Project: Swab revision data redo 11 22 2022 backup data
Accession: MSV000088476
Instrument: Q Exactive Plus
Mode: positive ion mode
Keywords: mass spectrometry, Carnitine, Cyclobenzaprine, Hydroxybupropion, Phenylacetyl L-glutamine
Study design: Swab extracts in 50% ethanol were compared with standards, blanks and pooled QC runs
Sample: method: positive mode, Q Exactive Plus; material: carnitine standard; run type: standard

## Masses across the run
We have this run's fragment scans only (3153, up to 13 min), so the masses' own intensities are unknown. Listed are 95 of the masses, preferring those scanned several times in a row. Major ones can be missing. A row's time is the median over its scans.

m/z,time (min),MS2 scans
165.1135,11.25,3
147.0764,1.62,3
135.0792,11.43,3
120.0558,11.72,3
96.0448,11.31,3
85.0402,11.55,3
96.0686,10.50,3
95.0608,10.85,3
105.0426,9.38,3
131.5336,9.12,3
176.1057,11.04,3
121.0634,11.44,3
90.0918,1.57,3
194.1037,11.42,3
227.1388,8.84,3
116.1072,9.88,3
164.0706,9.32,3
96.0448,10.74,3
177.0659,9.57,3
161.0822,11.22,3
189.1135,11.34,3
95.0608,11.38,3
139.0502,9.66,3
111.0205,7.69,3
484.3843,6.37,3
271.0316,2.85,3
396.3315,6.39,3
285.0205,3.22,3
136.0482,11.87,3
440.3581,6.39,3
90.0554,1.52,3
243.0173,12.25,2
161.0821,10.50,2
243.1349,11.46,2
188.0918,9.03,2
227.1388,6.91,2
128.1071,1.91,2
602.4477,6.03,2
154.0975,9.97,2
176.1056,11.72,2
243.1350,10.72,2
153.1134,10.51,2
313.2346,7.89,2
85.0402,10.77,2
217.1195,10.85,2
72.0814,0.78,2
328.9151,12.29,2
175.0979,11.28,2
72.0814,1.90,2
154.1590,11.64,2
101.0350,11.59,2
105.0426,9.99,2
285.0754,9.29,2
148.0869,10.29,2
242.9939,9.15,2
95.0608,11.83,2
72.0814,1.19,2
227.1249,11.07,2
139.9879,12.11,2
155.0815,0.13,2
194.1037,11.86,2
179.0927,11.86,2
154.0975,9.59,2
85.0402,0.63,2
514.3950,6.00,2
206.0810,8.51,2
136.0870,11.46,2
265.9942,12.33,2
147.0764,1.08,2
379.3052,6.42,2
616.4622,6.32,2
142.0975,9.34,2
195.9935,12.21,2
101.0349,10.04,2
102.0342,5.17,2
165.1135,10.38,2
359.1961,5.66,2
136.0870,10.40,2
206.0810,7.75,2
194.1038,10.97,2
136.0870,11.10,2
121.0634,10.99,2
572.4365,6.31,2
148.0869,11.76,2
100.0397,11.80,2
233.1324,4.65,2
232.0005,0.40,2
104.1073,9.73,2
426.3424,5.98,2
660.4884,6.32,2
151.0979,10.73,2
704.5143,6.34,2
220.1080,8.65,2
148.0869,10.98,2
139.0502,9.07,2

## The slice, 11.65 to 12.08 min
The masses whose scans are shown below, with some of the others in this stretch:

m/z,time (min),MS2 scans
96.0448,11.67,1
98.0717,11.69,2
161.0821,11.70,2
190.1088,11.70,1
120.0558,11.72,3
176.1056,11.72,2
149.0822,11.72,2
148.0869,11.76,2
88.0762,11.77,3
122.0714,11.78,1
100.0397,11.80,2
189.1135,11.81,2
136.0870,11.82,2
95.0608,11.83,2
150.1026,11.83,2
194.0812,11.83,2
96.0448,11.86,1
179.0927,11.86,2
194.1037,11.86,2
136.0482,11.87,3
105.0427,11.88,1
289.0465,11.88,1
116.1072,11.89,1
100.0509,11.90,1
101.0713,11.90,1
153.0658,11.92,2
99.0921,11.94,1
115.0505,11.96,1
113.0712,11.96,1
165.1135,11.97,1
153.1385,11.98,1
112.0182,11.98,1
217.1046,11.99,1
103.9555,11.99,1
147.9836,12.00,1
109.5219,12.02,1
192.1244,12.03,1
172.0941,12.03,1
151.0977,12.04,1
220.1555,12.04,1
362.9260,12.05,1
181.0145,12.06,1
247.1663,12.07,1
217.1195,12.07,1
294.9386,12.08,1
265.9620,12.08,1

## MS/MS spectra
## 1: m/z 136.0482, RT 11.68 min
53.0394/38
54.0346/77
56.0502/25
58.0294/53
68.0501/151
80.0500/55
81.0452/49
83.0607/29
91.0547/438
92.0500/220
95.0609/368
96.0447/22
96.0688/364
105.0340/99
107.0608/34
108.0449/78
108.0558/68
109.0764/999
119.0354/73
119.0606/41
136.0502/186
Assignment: Small ions: 68.0501 C4H6N+, 58.0294 C2H4NO+, 54.0346 C3H4N+.

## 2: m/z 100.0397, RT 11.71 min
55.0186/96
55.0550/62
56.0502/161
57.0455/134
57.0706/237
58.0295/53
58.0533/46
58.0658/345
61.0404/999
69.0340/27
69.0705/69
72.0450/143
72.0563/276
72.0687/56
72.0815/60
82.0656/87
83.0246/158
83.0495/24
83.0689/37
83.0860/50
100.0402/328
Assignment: Ion formula probably C4H6NO2+. The call may need more than this one scan.

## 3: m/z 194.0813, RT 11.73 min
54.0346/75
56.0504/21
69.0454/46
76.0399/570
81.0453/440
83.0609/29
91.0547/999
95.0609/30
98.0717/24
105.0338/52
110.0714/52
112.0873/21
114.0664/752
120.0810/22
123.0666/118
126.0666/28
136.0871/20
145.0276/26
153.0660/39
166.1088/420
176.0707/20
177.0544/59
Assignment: Likely Phenylacetylglycine, O=C(O)CNC(=O)Cc1ccccc1 (C10H11NO3, [M+H]+).

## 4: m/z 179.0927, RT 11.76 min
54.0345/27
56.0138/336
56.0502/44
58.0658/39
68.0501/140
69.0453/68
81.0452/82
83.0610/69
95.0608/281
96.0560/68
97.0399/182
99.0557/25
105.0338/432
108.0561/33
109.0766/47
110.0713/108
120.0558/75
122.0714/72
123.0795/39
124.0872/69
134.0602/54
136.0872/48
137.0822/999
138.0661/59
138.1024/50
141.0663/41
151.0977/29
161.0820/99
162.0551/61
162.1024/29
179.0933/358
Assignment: Ion formula C8H11N4O+; adduct and structure open.
Peaks: 56.0138 = C2H2NO+; 56.0502 = C3H6N+; 68.0501 = C4H6N+; 69.0453 = C3H5N2+; 81.0452 = C4H5N2+ loss of C4H6N2O; 83.0610 = C4H7N2+ loss of C4H4N2O; 95.0608 = C5H7N2+ loss of C3H4N2O; 96.0560 = C4H6N3+ loss of C4H5NO; 97.0399 = C4H5N2O+ loss of C4H6N2; 109.0766 = C6H9N2+ loss of C2H2N2O; 110.0713 = C5H8N3+ loss of C3H3NO; 120.0558 = C6H6N3+ loss of C2H5NO; 122.0714 = C6H8N3+ loss of C2H3NO; 124.0872 = C6H10N3+ loss of C2HNO; 136.0872 = C7H10N3+ loss of HNCO; 137.0822 = C6H9N4+ loss of C2H2O; 138.0661 = C6H8N3O+ loss of C2H3N; 161.0820 = C8H9N4+ loss of H2O; 179.0933 = C8H11N4O+ (precursor)

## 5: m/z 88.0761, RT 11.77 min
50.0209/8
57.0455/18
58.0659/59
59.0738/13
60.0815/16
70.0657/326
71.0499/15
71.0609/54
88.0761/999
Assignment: Ion C4H10NO+, likely [M+H]+ of C4H9NO; structure open.
Structure candidates for C4H9NO [M+H]+, most likely first: 2-methylazetidin-2-ol, CC1(O)CCN1, p=0.07; 3-aminobut-3-en-2-ol, C=C(N)C(C)O, p=0.05; 1-imino-2-methylpropan-2-ol, CC(C)(O)C=N, p=0.03; none of these, p=0.85
Peaks: 58.0659 = C3H8N+ loss of CH2O; 60.0815 = C3H10N+ loss of CO; 70.0657 = C4H8N+ loss of H2O; 71.0499 = C4H7O+ loss of NH3; 88.0761 = C4H10NO+ (precursor)

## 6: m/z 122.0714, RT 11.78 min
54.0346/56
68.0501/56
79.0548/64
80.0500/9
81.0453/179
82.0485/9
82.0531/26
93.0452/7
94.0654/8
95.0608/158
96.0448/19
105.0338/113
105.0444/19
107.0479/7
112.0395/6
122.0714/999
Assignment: Ion formula C6H8N3+; adduct and structure open.
Peaks: 54.0346 = C3H4N+ loss of C3H4N2; 68.0501 = C4H6N+ loss of C2H2N2; 80.0500 = C5H6N+ loss of CH2N2; 81.0453 = C4H5N2+ loss of C2H3N; 95.0608 = C5H7N2+ loss of HCN; 105.0444 = C6H5N2+ loss of NH3; 122.0714 = C6H8N3+ (precursor)

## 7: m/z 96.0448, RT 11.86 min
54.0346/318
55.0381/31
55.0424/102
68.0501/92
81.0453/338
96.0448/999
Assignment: Ion formula probably C5H6NO+. Possibly formed in the source.
Peaks: 54.0346 = C3H4N+ loss of C2H2O; 68.0501 = C4H6N+ loss of CO; 96.0448 = C5H6NO+ (precursor)

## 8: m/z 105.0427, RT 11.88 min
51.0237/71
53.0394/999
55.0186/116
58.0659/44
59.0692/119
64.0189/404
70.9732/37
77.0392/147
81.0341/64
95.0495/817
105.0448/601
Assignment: Small ions: 53.0394 C4H5+, 51.0237 C4H3+.

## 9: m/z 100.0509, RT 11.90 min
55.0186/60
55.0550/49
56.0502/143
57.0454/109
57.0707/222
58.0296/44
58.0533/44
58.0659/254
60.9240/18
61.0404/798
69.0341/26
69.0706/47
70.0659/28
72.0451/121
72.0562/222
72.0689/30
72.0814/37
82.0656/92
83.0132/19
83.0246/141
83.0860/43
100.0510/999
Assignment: Ion formula probably C3H6N3O+. The call may need more than this one scan.
Peaks: 57.0454 = C2H5N2+ loss of HNCO; 58.0296 = C2H4NO+ loss of CH2N2; 83.0246 = C3H3N2O+ loss of NH3; 100.0510 = C3H6N3O+ (precursor)

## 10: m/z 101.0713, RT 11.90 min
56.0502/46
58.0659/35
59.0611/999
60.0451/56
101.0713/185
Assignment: Ion C4H9N2O+, likely [M+H]+ of C4H8N2O; structure open. Likely class: Carboxylic acids and derivatives.
Structure candidates for C4H8N2O [M+H]+, most likely first: N-(1-aminoethylidene)acetamide, CC(=O)N=C(C)N, p=0.10; N-(methyliminomethyl)acetamide, CN=CNC(C)=O, p=0.05; none of these, p=0.85
Peaks: 56.0502 = C3H6N+ loss of CH3NO; 59.0611 = C2H7N2+ loss of C2H2O; 60.0451 = C2H6NO+ loss of C2H3N; 101.0713 = C4H9N2O+ (precursor)

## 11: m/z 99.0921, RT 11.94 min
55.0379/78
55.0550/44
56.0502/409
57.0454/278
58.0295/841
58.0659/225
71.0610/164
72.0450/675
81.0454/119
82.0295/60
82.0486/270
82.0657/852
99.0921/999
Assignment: Ion formula C5H11N2+; adduct and structure open.
Peaks: 55.0550 = C4H7+ loss of CH4N2; 56.0502 = C3H6N+ loss of C2H5N; 57.0454 = C2H5N2+ loss of C3H6; 58.0659 = C3H8N+ loss of C2H3N; 71.0610 = C3H7N2+ loss of C2H4; 82.0657 = C5H8N+ loss of NH3; 99.0921 = C5H11N2+ (precursor)

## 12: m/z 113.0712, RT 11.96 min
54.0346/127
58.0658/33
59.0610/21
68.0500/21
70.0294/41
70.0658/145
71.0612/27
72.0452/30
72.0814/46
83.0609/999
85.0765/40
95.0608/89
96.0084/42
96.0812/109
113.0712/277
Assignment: Ion C5H9N2O+, likely [M+H]+ of C5H8N2O; structure open.
Peaks: 54.0346 = C3H4N+ loss of C2H5NO; 70.0294 = C3H4NO+ loss of C2H5N; 70.0658 = C4H8N+ loss of HNCO; 83.0609 = C4H7N2+ loss of CH2O; 85.0765 = C4H9N2+ loss of CO; 95.0608 = C5H7N2+ loss of H2O; 113.0712 = C5H9N2O+ (precursor)

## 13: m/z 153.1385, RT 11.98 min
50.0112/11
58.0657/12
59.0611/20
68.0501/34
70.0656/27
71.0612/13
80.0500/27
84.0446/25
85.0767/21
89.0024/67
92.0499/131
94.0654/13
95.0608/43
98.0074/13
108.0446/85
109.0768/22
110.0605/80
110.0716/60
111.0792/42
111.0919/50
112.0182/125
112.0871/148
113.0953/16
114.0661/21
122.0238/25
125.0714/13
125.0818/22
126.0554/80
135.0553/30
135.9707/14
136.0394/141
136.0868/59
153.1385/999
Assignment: Ion formula probably C9H17N2+. The call may need more than this one scan.

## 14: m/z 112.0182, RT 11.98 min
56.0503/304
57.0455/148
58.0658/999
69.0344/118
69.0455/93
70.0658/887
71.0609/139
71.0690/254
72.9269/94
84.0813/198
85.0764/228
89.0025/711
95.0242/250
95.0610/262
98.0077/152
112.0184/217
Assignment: No confident match or formula.

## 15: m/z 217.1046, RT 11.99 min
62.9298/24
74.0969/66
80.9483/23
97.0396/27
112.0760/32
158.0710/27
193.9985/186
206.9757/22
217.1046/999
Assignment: Small ions: 112.0760 C6H10NO+, 97.0396 C4H5N2O+, 74.0969 C4H12N+.

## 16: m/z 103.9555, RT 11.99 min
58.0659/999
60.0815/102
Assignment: No confident match or formula.

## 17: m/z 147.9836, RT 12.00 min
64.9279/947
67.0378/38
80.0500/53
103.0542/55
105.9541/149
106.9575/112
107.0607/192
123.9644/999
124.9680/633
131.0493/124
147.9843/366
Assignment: Reads as inorganic or metal-containing ion.

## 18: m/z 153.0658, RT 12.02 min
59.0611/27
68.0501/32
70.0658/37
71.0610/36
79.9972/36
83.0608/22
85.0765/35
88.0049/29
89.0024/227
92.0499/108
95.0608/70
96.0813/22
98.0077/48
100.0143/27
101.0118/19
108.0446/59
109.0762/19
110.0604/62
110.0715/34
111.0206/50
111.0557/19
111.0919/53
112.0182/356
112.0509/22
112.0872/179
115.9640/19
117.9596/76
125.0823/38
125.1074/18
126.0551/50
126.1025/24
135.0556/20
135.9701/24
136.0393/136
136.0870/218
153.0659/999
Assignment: Ion C7H9N2O2+, likely [M+H]+ of C7H8N2O2; structure open.

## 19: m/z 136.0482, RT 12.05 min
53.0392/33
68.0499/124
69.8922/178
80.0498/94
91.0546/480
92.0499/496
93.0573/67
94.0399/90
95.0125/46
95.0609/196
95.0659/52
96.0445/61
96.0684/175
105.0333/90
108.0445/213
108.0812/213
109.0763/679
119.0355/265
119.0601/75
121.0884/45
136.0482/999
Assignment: Small ions: 94.0399 C4H4N3+, 68.0499 C4H6N+.

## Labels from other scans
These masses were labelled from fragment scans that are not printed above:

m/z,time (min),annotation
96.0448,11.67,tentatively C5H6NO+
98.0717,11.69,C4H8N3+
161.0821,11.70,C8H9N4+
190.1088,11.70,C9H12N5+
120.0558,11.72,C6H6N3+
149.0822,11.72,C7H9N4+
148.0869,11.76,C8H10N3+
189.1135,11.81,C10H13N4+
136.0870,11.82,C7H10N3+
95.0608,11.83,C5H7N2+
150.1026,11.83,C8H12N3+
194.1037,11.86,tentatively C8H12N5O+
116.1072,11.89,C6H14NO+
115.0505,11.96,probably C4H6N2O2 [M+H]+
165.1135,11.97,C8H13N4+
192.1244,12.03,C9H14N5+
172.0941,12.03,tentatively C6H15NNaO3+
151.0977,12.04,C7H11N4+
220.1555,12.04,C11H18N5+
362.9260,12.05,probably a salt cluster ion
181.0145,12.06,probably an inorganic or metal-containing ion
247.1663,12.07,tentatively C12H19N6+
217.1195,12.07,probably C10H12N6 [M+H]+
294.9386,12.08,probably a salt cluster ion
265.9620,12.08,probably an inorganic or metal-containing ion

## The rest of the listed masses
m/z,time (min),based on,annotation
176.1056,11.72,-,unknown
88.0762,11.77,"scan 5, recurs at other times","probably C4H9NO [M+H]+ (perhaps background, or a peak's tail)"
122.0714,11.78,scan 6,C6H8N3+
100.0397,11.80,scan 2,tentatively C4H6NO2+
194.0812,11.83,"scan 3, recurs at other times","likely Phenylacetylglycine, C10H11NO3 [M+H]+ (perhaps background, or a peak's tail)"
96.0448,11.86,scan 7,tentatively C5H6NO+
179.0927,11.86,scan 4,C8H11N4O+
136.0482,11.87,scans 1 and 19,unknown
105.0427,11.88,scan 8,unknown
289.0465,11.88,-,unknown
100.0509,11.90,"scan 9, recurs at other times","tentatively C3H6N3O+ (perhaps background, or a peak's tail)"
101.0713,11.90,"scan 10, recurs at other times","probably C4H8N2O [M+H]+ (perhaps background, or a peak's tail)"
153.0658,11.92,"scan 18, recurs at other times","probably C7H8N2O2 [M+H]+ (perhaps background, or a peak's tail)"
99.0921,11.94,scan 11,C5H11N2+
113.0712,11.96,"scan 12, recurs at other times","probably C5H8N2O [M+H]+ (perhaps background, or a peak's tail)"
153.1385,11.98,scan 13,tentatively C9H17N2+
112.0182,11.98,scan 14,unknown
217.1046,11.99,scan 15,unknown
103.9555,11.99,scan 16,unknown
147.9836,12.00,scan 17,probably an inorganic or metal-containing ion
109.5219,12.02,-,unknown